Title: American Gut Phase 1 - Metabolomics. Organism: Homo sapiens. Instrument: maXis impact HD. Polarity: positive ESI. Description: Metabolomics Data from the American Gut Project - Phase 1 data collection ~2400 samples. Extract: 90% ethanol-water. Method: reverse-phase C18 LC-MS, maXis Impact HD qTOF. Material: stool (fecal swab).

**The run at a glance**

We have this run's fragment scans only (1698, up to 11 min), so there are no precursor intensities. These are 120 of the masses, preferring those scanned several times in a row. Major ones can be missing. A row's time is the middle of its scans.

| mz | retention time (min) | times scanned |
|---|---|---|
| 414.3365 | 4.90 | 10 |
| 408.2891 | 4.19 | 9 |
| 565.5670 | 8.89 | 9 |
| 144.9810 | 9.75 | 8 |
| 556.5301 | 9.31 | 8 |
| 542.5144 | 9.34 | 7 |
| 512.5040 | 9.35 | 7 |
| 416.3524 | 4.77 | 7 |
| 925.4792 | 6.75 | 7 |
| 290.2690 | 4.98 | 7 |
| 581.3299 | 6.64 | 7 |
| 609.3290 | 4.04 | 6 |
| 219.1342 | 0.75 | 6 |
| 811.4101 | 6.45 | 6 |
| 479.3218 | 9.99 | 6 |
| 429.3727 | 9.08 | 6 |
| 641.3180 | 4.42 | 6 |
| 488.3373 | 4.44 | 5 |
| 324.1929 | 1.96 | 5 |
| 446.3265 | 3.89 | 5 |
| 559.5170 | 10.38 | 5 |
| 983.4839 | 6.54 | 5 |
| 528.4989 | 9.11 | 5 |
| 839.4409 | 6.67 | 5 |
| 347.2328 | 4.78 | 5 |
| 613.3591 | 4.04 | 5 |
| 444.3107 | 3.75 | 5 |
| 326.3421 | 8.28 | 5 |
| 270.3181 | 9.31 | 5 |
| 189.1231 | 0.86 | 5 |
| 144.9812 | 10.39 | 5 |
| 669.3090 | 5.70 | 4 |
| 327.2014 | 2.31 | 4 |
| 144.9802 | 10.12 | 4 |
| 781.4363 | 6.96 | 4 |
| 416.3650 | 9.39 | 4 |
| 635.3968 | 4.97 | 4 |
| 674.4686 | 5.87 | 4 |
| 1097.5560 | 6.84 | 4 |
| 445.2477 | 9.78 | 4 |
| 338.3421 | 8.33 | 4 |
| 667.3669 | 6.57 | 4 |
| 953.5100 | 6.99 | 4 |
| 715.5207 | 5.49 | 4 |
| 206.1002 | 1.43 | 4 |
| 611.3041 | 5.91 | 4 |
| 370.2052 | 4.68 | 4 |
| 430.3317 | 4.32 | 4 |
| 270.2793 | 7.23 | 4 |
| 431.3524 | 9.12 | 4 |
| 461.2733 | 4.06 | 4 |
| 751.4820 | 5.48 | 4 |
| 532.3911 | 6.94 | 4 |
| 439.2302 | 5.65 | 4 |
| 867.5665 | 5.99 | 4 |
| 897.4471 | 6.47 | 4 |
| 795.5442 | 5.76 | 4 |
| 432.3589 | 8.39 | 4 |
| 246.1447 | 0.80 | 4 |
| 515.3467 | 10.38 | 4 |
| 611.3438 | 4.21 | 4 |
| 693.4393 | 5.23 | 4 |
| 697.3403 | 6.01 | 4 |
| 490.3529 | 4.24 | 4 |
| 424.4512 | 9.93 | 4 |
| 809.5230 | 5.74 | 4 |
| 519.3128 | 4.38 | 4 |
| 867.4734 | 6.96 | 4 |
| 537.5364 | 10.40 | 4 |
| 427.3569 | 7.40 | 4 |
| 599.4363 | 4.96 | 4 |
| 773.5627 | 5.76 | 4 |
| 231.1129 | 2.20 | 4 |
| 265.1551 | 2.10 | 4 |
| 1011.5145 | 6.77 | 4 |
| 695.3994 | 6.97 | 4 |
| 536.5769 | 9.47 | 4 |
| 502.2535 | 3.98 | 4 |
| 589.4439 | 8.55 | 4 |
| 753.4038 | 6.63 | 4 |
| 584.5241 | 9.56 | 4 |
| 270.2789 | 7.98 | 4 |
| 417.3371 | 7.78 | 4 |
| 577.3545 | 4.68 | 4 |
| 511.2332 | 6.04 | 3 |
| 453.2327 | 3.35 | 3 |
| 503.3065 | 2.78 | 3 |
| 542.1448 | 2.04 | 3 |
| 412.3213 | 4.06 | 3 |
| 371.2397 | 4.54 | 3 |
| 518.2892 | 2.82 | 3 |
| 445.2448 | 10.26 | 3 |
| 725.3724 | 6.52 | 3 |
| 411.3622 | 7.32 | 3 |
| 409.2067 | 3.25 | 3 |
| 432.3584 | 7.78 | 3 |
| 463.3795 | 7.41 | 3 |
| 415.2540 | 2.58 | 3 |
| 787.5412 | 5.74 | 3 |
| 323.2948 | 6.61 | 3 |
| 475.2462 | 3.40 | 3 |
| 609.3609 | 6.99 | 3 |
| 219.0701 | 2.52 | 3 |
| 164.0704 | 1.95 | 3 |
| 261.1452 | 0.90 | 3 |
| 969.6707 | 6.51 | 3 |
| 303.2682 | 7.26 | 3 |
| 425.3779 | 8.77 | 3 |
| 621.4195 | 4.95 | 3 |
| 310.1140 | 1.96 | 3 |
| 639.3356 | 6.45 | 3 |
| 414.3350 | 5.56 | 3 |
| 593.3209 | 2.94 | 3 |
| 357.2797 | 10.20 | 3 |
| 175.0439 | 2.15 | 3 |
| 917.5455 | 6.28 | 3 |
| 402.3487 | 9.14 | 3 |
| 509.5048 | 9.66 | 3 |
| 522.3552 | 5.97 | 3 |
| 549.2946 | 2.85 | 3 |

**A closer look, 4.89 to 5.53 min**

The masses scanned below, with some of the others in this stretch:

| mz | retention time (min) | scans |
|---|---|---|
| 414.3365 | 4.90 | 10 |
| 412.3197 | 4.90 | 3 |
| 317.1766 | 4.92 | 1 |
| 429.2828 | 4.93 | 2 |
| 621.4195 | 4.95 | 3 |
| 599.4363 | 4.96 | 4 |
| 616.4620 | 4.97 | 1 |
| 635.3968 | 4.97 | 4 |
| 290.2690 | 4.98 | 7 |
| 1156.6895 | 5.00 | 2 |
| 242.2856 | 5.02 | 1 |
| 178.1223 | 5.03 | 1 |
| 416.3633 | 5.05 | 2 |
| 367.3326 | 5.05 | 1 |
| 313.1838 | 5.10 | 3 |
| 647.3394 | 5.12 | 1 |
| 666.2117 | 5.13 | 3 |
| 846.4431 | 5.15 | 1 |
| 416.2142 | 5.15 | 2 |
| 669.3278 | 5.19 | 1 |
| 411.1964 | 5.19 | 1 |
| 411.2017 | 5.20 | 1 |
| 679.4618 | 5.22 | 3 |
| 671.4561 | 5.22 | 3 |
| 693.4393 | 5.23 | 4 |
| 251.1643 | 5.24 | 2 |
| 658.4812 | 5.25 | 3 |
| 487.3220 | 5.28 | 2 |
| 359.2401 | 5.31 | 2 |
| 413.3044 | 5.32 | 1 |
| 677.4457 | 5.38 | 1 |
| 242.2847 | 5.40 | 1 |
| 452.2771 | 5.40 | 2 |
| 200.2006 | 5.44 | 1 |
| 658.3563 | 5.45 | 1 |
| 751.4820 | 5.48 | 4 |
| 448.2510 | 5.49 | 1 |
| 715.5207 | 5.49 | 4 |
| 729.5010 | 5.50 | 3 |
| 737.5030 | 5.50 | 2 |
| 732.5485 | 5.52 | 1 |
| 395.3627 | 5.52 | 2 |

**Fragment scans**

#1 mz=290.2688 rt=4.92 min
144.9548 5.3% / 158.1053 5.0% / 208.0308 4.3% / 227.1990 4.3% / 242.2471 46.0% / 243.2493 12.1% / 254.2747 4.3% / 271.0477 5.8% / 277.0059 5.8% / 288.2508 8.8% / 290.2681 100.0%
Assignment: Ion C16H36NO3+, likely [M+H]+ of C16H35NO3; structure open.
Chance of each structure for C16H32O3 [M+NH4]+:
- 0.13 16-hydroxypalmitic acid, O=C(O)CCCCCCCCCCCCCCCO
- 0.87 other
Annotated peaks:
- m/z 290.2681 C16H36NO3+ (precursor)
- m/z 242.2471 C15H32NO+ loss of CH4O2
- m/z 227.1990 C14H27O2+

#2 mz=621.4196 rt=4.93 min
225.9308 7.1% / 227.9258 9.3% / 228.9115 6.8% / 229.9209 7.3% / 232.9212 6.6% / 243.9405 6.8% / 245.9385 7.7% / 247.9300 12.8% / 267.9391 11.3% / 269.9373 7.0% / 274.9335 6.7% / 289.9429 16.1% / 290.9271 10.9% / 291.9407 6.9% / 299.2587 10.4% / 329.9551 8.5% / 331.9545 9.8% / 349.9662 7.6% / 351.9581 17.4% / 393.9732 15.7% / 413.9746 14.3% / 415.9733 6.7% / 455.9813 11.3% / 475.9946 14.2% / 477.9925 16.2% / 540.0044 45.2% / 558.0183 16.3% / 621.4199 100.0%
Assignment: Ion formula probably C30H62NaO11+. This ion alone may not settle the call. Some main peaks are unassigned, so the spectrum may be mixed.

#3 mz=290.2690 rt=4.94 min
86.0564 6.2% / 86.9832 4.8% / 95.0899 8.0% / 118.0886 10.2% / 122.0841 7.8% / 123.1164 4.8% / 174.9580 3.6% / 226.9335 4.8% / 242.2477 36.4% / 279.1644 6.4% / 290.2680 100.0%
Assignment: Ion formula probably C16H36NO3+.

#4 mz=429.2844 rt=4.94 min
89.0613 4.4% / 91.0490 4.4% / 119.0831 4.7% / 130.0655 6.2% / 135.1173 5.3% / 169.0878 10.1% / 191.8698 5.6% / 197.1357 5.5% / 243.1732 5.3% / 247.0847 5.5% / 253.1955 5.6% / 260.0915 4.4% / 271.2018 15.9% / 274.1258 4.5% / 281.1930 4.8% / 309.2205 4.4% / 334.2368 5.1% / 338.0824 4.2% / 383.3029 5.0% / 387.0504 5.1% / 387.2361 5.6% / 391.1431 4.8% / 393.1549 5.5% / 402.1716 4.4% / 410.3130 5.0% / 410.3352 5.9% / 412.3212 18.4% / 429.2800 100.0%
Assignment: Losses from the precursor: C3H6 to 387.2361. By mass alone: 135.1173 C10H15+, 130.0655 C9H8N+. Possible markers: 130.0655 (indole methylene). No confident formula. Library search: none.

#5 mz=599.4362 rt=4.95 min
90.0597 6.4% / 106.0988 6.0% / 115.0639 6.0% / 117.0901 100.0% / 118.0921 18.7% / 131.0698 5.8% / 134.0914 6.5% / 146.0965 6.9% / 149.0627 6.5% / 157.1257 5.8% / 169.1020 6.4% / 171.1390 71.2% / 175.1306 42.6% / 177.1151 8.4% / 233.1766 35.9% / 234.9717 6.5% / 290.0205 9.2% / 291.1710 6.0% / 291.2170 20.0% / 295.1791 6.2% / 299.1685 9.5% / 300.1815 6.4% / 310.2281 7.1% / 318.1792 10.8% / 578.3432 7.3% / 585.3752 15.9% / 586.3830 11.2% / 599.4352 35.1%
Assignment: Tentatively PPG (10), CC(O)COC(C)COC(C)COC(C)COC(C)COC(C)COC(C)COC(C)COC(C)COC(C)CO (C30H62O11, [M+H]+).

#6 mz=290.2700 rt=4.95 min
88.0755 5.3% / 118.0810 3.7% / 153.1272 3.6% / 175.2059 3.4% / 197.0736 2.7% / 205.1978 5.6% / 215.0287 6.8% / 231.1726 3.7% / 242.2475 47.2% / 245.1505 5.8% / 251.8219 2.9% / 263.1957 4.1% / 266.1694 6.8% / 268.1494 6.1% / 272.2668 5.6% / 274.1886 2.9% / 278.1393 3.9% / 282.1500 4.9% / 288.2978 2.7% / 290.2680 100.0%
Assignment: Ion C16H36NO3+, likely [M+H]+ of C16H35NO3; structure open. A better scan would help confirm this.
Annotated peaks:
- m/z 290.2680 C16H36NO3+ (precursor)
- m/z 242.2475 C15H32NO+ loss of CH4O2
- m/z 153.1272 C10H17O+
- m/z 88.0755 C4H10NO+

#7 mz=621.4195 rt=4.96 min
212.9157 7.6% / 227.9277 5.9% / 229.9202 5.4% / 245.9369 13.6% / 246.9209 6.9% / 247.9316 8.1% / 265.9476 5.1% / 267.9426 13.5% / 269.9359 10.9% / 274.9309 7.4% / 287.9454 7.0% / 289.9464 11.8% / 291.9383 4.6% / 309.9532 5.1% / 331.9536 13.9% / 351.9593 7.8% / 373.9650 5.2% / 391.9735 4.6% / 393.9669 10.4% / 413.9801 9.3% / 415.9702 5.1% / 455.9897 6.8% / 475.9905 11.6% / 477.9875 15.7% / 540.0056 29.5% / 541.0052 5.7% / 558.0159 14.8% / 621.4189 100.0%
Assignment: Appears at about the same time as scan 5, and the two masses fit one molecule, C30H62O11, as [M+H]+ there and [M+Na]+ here. That would make the ion C30H62NaO11+.

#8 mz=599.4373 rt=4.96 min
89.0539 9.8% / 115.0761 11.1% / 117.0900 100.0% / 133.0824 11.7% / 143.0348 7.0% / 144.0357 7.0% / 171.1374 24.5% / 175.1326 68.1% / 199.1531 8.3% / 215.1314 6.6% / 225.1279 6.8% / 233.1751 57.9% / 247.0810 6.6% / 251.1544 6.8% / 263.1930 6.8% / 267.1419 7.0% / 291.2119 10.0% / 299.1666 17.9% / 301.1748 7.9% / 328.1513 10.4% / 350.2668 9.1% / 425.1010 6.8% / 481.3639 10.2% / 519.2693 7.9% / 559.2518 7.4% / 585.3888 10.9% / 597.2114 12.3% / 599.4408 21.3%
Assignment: Tentatively PPG (10), CC(O)COC(C)COC(C)COC(C)COC(C)COC(C)COC(C)COC(C)COC(C)COC(C)CO (C30H62O11, [M+H]+). Class: Organooxygen compounds.
Chance of each structure for C30H62O11 [M+H]+:
- 0.60 PPG (10), CC(O)COC(C)COC(C)COC(C)COC(C)COC(C)COC(C)COC(C)COC(C)COC(C)CO
- 0.18 CC(O)COC(C)COC(C)COC(C)COC(C)COCC(C)OCC(C)OCC(C)OCC(C)OCC(C)O
- 0.22 other
Annotated peaks:
- m/z 599.4408 C30H63O11+ (precursor)
- m/z 291.2119 C22H27+
- m/z 267.1419 C11H23O7+
- m/z 247.0810 C10H15O7+
- m/z 233.1751 C12H25O4+
- m/z 225.1279 C16H17O+
- m/z 175.1326 C9H19O3+
- m/z 171.1374 C10H19O2+
- m/z 117.0900 C6H13O2+
- m/z 115.0761 C6H11O2+

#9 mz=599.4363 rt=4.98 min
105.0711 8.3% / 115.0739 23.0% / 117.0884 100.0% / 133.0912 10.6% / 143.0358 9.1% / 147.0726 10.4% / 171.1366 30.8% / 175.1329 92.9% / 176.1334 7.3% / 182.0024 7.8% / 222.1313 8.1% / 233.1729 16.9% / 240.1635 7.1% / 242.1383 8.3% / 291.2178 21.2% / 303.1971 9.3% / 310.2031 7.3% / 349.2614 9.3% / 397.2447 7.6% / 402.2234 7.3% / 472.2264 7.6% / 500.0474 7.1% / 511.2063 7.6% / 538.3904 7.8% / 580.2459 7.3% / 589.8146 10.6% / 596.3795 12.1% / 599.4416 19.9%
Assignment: The ion is C30H63O11+.

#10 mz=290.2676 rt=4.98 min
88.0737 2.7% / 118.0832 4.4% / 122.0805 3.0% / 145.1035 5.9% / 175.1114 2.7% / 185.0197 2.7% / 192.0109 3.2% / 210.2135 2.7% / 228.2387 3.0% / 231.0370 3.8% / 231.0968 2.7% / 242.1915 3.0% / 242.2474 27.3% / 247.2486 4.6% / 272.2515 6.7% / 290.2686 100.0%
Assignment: The ion is C16H36NO3+. A better scan would help confirm this.

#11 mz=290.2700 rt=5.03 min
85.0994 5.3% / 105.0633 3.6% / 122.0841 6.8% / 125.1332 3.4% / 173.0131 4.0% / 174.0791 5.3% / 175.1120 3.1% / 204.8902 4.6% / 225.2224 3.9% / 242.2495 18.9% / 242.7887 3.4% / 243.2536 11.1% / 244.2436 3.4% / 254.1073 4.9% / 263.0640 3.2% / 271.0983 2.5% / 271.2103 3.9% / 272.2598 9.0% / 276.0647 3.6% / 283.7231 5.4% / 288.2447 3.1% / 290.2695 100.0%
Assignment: Ion formula probably C16H36NO3+. A better scan would help confirm this.

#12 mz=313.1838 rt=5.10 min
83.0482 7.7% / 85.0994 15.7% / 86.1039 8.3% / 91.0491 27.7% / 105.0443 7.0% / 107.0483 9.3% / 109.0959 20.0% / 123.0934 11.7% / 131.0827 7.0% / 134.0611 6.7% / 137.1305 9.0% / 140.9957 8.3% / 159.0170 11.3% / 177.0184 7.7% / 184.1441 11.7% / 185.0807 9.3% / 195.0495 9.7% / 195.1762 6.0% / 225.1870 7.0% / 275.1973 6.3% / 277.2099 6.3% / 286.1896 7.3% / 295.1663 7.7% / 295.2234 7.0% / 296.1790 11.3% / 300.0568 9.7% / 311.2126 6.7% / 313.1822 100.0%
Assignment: Ion formula probably C17H29O3S+. A better scan would help confirm this.

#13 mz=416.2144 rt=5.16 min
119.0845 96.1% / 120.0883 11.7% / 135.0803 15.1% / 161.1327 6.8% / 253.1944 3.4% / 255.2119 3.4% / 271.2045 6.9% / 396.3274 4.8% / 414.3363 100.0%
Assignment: By mass alone: 161.1327 C12H17+, 119.0845 C9H11+. No confident formula. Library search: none.

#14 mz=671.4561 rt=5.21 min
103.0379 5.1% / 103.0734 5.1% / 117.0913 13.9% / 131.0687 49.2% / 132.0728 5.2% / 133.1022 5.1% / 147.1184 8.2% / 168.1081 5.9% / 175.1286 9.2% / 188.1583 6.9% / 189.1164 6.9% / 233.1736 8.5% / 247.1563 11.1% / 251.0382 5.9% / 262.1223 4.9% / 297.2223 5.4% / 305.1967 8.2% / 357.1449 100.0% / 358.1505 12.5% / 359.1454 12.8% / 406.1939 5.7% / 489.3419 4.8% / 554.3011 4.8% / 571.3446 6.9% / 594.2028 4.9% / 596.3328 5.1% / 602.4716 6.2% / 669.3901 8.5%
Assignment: By mass alone: 117.0913 C6H13O2+, 103.0379 C4H7O3+. No confident formula. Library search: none.

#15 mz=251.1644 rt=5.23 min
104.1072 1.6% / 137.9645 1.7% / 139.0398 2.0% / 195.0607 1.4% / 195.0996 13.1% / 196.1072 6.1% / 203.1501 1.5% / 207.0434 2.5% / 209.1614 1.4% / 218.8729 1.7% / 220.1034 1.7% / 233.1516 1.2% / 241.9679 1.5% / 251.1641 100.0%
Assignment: Ion formula probably C15H23O3+. A better scan would help confirm this.

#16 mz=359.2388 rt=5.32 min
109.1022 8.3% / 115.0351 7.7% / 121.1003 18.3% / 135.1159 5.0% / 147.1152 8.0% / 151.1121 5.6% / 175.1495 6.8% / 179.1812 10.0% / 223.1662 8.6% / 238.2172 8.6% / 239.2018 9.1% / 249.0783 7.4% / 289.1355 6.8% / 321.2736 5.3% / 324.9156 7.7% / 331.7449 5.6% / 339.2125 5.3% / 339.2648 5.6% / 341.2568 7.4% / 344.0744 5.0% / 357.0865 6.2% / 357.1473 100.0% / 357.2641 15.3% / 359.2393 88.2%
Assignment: By mass alone: 151.1121 C10H15O+, 135.1159 C10H15+, 121.1003 C9H13+. No confident formula. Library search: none.

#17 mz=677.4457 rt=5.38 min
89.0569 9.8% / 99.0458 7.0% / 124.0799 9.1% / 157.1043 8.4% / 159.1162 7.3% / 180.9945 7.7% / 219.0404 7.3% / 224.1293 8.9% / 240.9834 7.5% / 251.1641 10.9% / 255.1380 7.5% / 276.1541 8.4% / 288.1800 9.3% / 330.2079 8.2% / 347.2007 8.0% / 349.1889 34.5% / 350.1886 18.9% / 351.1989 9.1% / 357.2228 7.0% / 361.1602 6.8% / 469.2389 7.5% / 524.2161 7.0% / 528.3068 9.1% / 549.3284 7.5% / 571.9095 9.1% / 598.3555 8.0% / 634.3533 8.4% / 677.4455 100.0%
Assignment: By mass alone: 159.1162 C12H15+. No confident formula. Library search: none.

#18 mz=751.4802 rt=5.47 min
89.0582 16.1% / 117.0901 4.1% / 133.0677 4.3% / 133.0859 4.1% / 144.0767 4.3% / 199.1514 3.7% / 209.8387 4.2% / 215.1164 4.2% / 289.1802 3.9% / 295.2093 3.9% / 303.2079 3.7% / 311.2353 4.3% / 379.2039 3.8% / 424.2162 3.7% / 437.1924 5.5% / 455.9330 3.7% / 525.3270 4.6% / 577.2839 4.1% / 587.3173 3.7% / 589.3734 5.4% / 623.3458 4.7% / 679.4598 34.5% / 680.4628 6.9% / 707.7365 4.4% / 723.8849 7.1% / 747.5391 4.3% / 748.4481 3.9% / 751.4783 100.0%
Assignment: By mass alone: 133.0859 C6H13O3+. No confident formula. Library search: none.

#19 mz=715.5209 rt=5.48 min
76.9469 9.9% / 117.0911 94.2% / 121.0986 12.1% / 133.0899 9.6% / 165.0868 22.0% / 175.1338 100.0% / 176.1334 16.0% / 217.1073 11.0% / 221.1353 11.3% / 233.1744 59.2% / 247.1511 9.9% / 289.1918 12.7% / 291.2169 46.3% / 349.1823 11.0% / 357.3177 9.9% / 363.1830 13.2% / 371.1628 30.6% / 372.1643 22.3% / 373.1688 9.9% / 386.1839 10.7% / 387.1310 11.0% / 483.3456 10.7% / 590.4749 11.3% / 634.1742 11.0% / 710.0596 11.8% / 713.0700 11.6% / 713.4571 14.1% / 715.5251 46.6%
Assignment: Ion formula probably C36H75O13+.

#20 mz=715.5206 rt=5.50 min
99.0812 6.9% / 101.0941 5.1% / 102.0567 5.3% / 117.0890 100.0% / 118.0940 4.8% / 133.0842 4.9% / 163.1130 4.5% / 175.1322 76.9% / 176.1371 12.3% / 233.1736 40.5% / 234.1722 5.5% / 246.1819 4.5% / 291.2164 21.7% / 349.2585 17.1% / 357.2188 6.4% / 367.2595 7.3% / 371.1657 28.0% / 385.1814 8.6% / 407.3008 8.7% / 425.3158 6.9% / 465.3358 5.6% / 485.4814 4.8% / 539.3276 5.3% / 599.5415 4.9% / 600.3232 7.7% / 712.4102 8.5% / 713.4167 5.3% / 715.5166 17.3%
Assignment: Tentatively PPG (12), CC(O)COC(C)COC(C)COC(C)COC(C)COC(C)COC(C)COC(C)COC(C)COC(C)COC(C)COC(C)CO (C36H74O13, [M+H]+). Class: Organooxygen compounds.
Chance of each structure for C36H74O13 [M+H]+:
- 0.69 PPG (12), CC(O)COC(C)COC(C)COC(C)COC(C)COC(C)COC(C)COC(C)COC(C)COC(C)COC(C)COC(C)CO
- 0.31 other
Annotated peaks:
- m/z 715.5166 C36H75O13+ (precursor)
- m/z 407.3008 C21H43O7+
- m/z 357.2188 C26H29O+
- m/z 349.2585 C18H37O6+
- m/z 291.2164 C15H31O5+
- m/z 233.1736 C12H25O4+
- m/z 175.1322 C9H19O3+
- m/z 99.0812 C6H11O+

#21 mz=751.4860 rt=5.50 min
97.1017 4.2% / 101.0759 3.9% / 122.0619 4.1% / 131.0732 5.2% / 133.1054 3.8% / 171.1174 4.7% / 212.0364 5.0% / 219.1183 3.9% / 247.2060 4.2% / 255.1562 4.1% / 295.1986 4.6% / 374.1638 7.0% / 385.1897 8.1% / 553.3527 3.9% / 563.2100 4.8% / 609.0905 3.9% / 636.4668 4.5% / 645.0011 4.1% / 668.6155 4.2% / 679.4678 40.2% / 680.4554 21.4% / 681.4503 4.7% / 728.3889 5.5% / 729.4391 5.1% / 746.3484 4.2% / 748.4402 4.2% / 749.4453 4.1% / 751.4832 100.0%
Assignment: By mass alone: 171.1174 C13H15+, 97.1017 C7H13+. No confident formula. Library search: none.

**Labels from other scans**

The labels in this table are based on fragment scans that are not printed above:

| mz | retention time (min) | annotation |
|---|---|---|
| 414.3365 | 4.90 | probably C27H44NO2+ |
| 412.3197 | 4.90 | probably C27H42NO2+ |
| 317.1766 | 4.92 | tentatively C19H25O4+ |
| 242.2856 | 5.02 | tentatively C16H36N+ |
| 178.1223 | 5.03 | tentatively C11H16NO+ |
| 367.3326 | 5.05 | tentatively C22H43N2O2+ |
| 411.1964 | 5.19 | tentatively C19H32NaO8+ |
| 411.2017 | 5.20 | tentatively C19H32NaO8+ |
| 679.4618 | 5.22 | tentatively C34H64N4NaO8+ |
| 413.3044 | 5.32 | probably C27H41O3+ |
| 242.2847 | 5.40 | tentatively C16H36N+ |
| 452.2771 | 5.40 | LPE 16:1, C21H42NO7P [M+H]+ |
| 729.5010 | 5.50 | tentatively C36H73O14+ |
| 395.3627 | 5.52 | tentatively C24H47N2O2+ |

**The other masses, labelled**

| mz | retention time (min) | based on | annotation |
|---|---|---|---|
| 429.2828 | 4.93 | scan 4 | unassigned |
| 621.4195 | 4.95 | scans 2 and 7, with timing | probably [M+Na]+ of the molecule that gives 599.4363 (tentatively PPG (10)), usually a lab contaminant |
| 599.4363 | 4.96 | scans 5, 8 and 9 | tentatively PPG (10), C30H62O11 [M+H]+, usually a lab contaminant |
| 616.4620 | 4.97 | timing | probably [M+NH4]+ of the molecule that gives 599.4363 (tentatively PPG (10)), usually a lab contaminant |
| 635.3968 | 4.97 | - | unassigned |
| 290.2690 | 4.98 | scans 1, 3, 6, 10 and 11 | probably C16H35NO3 [M+H]+ |
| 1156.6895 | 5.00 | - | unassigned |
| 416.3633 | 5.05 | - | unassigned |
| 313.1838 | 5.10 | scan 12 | tentatively C17H29O3S+ |
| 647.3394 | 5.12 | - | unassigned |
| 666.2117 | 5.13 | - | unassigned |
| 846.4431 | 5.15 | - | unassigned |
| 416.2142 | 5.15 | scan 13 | unassigned |
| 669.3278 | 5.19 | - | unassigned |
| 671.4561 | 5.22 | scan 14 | unassigned |
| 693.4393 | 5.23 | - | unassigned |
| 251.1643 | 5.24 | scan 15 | tentatively C15H23O3+ |
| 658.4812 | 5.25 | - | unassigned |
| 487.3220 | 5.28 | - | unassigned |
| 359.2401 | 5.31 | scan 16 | unassigned |
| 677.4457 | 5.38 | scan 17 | unassigned |
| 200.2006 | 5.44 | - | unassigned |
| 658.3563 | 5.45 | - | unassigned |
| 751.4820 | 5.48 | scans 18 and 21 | unassigned |
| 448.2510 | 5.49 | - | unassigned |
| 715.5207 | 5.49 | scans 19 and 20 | tentatively PPG (12), C36H74O13 [M+H]+, usually a lab contaminant |
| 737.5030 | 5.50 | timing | probably [M+Na]+ of the molecule that gives 715.5207 (tentatively PPG (12)), usually a lab contaminant |
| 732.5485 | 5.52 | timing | probably [M+NH4]+ of the molecule that gives 715.5207 (tentatively PPG (12)), usually a lab contaminant |

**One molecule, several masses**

- At 4.96 min, 3 masses probably come from one molecule, tentatively PPG (10) (C30H62O11), usually a lab contaminant: 599.4363 [M+H]+, 621.4195 [M+Na]+ and 616.4620 [M+NH4]+.
- At 5.49 min, 3 masses probably come from one molecule, tentatively PPG (12) (C36H74O13), usually a lab contaminant: 715.5207 [M+H]+, 737.5030 [M+Na]+ and 732.5485 [M+NH4]+.